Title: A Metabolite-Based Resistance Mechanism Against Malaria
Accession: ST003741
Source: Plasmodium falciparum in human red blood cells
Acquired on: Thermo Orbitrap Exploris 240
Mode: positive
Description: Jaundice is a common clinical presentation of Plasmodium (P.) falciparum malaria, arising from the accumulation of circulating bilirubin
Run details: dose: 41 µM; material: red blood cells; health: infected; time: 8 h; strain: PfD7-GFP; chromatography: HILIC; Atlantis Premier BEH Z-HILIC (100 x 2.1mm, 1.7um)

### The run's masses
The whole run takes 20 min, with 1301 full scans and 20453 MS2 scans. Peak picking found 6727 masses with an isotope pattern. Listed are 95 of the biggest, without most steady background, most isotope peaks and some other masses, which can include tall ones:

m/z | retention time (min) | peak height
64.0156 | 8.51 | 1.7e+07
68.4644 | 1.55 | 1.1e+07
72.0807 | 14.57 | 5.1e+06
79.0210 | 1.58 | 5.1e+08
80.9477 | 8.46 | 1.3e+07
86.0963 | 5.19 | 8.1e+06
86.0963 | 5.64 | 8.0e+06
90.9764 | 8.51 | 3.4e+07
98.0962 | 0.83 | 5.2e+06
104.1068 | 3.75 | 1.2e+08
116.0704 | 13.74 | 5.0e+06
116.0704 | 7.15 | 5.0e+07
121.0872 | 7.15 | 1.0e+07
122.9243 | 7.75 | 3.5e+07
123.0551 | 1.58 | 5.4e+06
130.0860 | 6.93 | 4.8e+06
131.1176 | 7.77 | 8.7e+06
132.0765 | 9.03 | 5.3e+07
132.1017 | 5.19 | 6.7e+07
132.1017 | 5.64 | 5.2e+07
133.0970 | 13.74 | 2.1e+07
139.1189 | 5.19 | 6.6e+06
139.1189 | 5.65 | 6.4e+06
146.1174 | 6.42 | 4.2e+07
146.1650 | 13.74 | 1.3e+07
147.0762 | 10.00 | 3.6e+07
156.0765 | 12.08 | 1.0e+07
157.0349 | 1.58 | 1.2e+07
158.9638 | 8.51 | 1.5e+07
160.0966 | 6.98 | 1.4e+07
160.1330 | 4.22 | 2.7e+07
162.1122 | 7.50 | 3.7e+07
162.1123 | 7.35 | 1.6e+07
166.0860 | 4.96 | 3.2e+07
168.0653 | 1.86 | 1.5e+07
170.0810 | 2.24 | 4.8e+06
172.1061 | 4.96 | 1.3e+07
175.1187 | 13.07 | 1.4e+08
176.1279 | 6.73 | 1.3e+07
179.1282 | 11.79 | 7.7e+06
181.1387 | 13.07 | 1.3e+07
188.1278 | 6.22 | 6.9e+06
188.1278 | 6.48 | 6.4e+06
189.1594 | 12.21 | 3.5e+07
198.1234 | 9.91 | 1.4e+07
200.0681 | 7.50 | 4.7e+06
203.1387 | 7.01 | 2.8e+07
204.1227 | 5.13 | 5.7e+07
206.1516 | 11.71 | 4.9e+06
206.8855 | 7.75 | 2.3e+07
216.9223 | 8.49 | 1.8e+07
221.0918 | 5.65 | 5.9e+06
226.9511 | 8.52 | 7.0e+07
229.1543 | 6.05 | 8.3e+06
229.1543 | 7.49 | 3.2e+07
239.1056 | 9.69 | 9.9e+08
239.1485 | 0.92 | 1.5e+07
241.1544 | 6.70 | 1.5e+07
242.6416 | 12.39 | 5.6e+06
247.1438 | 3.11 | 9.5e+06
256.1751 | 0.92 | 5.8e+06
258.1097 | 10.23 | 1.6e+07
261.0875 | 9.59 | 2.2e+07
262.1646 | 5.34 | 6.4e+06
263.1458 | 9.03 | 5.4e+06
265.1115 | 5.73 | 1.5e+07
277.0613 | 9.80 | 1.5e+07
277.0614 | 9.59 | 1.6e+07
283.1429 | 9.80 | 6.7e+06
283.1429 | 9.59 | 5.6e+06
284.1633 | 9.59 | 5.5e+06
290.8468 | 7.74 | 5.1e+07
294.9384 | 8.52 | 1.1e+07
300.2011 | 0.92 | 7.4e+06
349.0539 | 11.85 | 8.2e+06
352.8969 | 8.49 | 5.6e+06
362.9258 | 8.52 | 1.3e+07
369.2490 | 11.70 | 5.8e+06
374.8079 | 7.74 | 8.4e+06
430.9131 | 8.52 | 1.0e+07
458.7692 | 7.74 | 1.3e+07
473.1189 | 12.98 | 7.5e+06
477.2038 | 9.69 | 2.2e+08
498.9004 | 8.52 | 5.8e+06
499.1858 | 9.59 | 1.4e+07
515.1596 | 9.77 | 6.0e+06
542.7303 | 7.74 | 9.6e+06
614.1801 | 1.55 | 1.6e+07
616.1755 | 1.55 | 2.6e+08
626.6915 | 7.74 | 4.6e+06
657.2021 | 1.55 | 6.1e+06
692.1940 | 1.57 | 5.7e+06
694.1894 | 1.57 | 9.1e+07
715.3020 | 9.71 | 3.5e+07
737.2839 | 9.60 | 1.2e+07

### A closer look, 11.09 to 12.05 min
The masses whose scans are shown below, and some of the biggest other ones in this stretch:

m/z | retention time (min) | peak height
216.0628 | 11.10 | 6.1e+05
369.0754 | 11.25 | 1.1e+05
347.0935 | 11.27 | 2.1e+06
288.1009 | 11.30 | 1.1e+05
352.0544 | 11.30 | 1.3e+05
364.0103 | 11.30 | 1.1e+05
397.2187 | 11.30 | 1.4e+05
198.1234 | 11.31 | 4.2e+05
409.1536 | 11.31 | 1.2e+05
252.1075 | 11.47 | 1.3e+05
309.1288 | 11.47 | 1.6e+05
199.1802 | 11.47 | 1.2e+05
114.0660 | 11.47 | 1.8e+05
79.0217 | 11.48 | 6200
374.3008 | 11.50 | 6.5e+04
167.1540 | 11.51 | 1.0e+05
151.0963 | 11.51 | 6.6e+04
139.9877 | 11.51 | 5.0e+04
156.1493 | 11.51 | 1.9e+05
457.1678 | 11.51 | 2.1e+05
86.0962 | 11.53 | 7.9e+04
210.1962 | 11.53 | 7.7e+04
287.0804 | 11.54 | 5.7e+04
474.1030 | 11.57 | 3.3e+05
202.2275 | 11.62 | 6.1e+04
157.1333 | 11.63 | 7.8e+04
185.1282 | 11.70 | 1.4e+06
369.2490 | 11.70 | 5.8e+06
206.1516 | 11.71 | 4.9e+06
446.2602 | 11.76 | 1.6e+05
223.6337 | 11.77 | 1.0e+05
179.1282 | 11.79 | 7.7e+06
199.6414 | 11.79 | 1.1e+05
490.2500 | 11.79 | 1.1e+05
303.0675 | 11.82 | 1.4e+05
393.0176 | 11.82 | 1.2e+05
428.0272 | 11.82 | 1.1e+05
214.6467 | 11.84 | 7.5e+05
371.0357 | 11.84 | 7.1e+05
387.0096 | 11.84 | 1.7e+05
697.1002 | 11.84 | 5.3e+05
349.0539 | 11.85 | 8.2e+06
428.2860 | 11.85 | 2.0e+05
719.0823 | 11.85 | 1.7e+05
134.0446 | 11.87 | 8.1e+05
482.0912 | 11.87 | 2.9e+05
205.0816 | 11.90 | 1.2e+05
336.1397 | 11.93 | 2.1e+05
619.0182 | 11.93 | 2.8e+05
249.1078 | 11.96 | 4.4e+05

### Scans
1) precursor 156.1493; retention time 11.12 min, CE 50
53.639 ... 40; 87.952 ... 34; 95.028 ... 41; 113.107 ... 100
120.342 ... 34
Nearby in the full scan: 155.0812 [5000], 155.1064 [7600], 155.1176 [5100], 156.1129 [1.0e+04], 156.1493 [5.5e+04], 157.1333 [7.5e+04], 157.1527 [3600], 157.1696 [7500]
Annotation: C8H18N3+; most likely C8H17N3 as [M+H]+. No structure assigned. Much of the strong signal is not assigned to this ion.

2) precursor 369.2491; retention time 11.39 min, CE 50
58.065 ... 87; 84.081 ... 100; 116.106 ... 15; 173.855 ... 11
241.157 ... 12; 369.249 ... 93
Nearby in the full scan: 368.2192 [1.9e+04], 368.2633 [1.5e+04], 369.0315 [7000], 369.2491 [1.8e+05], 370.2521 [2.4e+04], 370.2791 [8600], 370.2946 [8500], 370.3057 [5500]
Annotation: Tentative composition C18H33N4O4+.
Annotated peaks: 58.065: C3H8N+ | 84.081: C5H10N+ | 116.106: C6H14NO+ | 241.157: C15H19N3+• | 369.249: precursor

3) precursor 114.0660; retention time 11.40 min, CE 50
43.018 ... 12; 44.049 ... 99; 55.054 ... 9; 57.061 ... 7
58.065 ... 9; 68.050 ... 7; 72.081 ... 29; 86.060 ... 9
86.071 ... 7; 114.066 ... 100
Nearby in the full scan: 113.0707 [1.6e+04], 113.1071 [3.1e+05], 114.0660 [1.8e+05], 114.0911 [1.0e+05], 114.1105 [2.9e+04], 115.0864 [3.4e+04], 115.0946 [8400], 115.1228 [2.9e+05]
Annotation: Likely Creatinine, CN1CC(=O)NC1=N (C4H7N3O, [M+H]+). Class: Carboxylic acids and derivatives.
Annotated peaks: 43.018: C2H3O+ | 44.049: C2H6N+ | 58.065: C3H8N+ | 86.071: C3H8N3+ | 114.066: precursor
Possible structures for C4H7N3O [M+H]+ (probability): Creatinine, CN1CC(=O)NC1=N, p=0.87 | something else, p=0.13

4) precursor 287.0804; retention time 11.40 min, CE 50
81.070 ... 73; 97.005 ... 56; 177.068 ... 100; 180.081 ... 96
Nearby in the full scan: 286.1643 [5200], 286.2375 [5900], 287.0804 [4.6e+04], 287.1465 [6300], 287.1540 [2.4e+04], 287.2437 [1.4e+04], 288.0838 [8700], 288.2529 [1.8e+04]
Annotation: Tentative composition C9H21O6P2+. This scan alone may not settle the call.

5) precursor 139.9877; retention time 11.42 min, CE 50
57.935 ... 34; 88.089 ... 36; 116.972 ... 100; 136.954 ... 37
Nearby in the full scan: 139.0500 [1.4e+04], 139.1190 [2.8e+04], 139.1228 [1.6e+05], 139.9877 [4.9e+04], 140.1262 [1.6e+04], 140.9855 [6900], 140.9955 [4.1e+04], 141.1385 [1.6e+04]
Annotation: Likely inorganic or metal-containing ion.

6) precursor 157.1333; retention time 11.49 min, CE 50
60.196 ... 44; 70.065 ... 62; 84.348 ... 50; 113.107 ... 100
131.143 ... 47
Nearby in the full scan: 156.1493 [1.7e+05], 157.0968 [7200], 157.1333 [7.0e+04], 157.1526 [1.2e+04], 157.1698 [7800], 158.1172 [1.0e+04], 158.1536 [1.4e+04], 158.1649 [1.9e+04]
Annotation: C8H17N2O+; most likely C8H16N2O as [M+H]+. No structure assigned.
Annotated peaks: 70.065: C4H8N+ | 113.107: C6H13N2+

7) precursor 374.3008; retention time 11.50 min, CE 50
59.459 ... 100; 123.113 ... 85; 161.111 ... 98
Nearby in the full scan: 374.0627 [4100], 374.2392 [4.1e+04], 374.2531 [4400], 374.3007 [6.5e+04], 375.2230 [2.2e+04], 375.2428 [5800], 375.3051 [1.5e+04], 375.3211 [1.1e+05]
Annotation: Tentative composition C19H40N3O4+. This scan alone may not settle the call. Much of the strong signal is not assigned to this ion.

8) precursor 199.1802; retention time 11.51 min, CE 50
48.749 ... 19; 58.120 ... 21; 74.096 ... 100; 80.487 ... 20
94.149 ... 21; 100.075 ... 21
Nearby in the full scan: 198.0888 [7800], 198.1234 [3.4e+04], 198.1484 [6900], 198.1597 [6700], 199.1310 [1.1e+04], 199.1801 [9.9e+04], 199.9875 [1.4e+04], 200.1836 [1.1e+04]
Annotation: C11H23N2O+; most likely C11H22N2O as [M+H]+. No structure assigned.
Annotated peaks: 74.096: C4H12N+ | 100.075: C5H10NO+
Possible structures for C11H22N2O [M+H]+ (probability): 3-cyclohexyl-1,1-diethylurea, CCN(CC)C(=O)NC1CCCCC1, p=0.21 | something else, p=0.79

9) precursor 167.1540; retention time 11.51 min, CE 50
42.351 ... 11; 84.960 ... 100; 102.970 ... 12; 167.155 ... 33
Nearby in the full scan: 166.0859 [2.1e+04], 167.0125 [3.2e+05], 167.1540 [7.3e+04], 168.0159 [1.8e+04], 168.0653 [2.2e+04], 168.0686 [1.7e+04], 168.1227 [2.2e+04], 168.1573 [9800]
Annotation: Likely inorganic or metal-containing ion. This scan alone may not settle the call. The spectrum may be mixed.

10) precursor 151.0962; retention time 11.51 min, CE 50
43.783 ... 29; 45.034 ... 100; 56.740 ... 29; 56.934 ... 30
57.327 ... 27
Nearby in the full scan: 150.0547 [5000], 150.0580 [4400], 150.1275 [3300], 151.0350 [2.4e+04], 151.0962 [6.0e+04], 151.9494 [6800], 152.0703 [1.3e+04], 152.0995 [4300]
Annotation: The ion is C6H15O4+. Much of the strong signal is not assigned to this ion.

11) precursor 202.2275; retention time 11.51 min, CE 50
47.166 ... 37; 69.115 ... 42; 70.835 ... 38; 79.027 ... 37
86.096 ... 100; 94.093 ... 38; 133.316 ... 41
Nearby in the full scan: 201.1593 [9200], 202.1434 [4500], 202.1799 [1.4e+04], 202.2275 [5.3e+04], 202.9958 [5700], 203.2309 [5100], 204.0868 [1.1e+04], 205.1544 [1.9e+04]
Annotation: The ion is C11H28N3+. Much of the strong signal is not assigned to this ion.

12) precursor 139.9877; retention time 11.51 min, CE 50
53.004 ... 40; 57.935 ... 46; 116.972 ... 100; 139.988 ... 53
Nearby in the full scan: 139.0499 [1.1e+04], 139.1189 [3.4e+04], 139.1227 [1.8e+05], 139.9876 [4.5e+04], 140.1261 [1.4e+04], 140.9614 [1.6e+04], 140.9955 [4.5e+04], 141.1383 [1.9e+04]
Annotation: Likely inorganic or metal-containing ion. This scan alone may not settle the call.

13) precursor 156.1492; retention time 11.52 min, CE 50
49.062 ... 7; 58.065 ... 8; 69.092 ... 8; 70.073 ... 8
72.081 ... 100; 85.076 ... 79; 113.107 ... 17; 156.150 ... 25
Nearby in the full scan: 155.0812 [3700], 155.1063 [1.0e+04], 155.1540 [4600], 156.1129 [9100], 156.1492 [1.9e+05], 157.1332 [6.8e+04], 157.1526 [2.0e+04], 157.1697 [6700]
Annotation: C8H18N3+; most likely C8H17N3 as [M+H]+. No structure assigned.
Annotated peaks: 58.065: C3H8N+ | 72.081: C4H10N+ | 85.076: C4H9N2+ | 113.107: C6H13N2+ | 156.150: precursor

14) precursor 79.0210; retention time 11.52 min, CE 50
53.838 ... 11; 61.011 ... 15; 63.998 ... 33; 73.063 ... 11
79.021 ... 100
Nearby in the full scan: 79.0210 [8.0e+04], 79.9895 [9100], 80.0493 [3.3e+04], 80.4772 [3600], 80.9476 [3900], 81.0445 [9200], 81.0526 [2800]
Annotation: C2H7OS+; most likely C2H6OS as [M+H]+. No structure assigned.
Annotated peaks: 61.011: C2H5S+ | 79.021: precursor
Possible structures for C2H6OS [M+H]+ (probability): Dimethyl sulfoxide, C[S+](C)[O-], p=0.10 | 2-Mercaptoethanol, OCCS, p=0.03 | something else, p=0.87

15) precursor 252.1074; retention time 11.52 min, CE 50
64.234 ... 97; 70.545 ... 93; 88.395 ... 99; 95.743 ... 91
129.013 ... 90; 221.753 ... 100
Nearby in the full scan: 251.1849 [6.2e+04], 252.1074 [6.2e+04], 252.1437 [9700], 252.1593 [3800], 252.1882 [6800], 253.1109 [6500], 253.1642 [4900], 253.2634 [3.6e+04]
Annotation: Tentative composition C9H18NO7+. This scan alone may not settle the call. Much of the strong signal is not assigned to this ion.

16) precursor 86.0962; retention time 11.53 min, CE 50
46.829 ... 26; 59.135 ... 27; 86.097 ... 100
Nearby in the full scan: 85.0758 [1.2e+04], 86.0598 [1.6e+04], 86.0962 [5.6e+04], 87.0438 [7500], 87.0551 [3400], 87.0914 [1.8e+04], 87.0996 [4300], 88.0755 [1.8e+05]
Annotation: The ion is C5H12N+. This scan alone may not settle the call.

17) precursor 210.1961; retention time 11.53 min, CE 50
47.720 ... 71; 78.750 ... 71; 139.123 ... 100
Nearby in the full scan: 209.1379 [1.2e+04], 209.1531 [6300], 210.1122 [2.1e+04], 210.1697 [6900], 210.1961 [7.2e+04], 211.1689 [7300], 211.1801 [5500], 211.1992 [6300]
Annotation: Tentative composition C12H24N3+. This scan alone may not settle the call. Much of the strong signal is not assigned to this ion.

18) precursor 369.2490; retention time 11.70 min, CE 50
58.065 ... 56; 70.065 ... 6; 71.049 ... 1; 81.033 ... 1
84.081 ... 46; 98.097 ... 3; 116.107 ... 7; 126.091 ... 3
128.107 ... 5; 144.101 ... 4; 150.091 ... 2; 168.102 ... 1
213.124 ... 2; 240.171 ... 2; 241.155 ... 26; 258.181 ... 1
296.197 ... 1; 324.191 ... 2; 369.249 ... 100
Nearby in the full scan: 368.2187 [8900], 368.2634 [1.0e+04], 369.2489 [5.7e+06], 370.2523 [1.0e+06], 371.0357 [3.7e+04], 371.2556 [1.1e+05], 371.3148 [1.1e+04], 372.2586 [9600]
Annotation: Tentative composition C18H33N4O4+.
Annotated peaks: 58.065: C3H8N+ | 70.065: C4H8N+ | 84.081: C5H10N+ | 98.097: C6H12N+ | 116.107: C6H14NO+ | 126.091: C7H12NO+ | 128.107: C7H14NO+ | 144.101: C7H14NO2+ | 241.155: C12H21N2O3+ | 369.249: precursor

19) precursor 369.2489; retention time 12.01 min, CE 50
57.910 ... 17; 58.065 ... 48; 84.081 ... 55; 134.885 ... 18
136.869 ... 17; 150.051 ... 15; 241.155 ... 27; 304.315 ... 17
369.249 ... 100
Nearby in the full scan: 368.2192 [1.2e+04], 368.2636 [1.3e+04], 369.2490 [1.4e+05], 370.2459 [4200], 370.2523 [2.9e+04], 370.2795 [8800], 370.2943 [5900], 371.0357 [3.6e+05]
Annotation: Tentative composition C18H33N4O4+. This scan alone may not settle the call.
Annotated peaks: 58.065: C3H8N+ | 84.081: C5H10N+ | 150.051: C3H8N3O4+ | 241.155: C12H21N2O3+ | 369.249: precursor

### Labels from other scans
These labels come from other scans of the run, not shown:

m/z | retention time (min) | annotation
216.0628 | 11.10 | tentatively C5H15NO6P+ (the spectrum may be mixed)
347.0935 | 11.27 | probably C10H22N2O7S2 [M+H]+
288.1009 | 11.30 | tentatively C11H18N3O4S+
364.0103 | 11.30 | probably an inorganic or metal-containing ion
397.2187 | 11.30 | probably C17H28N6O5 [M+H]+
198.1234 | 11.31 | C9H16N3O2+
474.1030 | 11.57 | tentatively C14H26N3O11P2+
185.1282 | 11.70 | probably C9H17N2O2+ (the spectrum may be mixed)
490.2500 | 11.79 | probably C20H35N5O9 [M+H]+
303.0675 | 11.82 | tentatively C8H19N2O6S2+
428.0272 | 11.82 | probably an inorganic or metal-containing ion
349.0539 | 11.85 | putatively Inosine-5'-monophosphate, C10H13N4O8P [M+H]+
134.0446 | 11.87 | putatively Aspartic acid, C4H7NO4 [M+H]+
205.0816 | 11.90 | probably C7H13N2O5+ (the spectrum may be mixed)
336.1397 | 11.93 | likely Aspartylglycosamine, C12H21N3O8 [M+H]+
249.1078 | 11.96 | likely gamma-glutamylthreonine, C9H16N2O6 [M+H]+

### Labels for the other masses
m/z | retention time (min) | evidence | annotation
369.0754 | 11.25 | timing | probably [M+Na]+ of the molecule that gives 347.0935 (C10H22N2O7S2)
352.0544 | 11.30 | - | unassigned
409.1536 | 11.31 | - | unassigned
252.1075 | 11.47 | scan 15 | tentatively C9H18NO7+ (the spectrum may be mixed)
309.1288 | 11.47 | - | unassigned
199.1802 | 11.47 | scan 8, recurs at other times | probably C11H22N2O [M+H]+ (perhaps background, or a peak's tail)
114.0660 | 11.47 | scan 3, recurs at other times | likely Creatinine, C4H7N3O [M+H]+ (perhaps background, or a peak's tail)
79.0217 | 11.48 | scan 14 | probably C2H6OS [M+H]+
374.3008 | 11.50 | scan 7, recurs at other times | tentatively C19H40N3O4+ (the spectrum may be mixed) (perhaps background, or a peak's tail)
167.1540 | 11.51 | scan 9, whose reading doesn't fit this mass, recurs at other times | unassigned (perhaps background, or a peak's tail)
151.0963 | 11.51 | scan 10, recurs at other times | probably C6H15O4+ (the spectrum may be mixed) (perhaps background, or a peak's tail)
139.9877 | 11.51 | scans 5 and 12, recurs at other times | probably an inorganic or metal-containing ion (perhaps background, or a peak's tail)
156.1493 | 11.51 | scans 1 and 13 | probably C8H17N3 [M+H]+ (the spectrum may be mixed)
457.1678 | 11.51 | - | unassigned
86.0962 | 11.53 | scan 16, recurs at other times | probably C5H12N+ (perhaps background, or a peak's tail)
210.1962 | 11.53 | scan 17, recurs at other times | tentatively C12H24N3+ (the spectrum may be mixed) (perhaps background, or a peak's tail)
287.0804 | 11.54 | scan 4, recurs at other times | tentatively C9H21O6P2+ (perhaps background, or a peak's tail)
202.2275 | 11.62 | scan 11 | probably C11H28N3+ (the spectrum may be mixed)
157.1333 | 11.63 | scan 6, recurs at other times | probably C8H16N2O [M+H]+ (perhaps background, or a peak's tail)
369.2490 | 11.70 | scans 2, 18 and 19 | tentatively C18H33N4O4+
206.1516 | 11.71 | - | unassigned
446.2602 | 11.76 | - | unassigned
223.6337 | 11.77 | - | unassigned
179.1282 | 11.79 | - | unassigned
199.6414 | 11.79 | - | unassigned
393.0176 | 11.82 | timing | probably [M+2Na-H]+ of the molecule that gives 349.0539 (putatively Inosine-5'-monophosphate)
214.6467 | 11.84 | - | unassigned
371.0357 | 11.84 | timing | probably [M+Na]+ of the molecule that gives 349.0539 (putatively Inosine-5'-monophosphate)
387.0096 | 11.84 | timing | probably [M+K]+ of the molecule that gives 349.0539 (putatively Inosine-5'-monophosphate)
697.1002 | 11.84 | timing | probably [2M+H]+ of the molecule that gives 349.0539 (putatively Inosine-5'-monophosphate)
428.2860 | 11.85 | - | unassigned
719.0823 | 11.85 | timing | probably [2M+Na]+ of the molecule that gives 349.0539 (putatively Inosine-5'-monophosphate)
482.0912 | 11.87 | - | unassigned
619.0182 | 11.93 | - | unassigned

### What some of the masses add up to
- At 11.27 min, 2 masses probably come from one molecule, C10H22N2O7S2: 347.0935 [M+H]+ and 369.0754 [M+Na]+.
- At 11.85 min, 6 masses probably come from one molecule, putatively Inosine-5'-monophosphate (C10H13N4O8P): 349.0539 [M+H]+, 371.0357 [M+Na]+, 387.0096 [M+K]+, 393.0176 [M+2Na-H]+, 697.1002 [2M+H]+ and 719.0823 [2M+Na]+.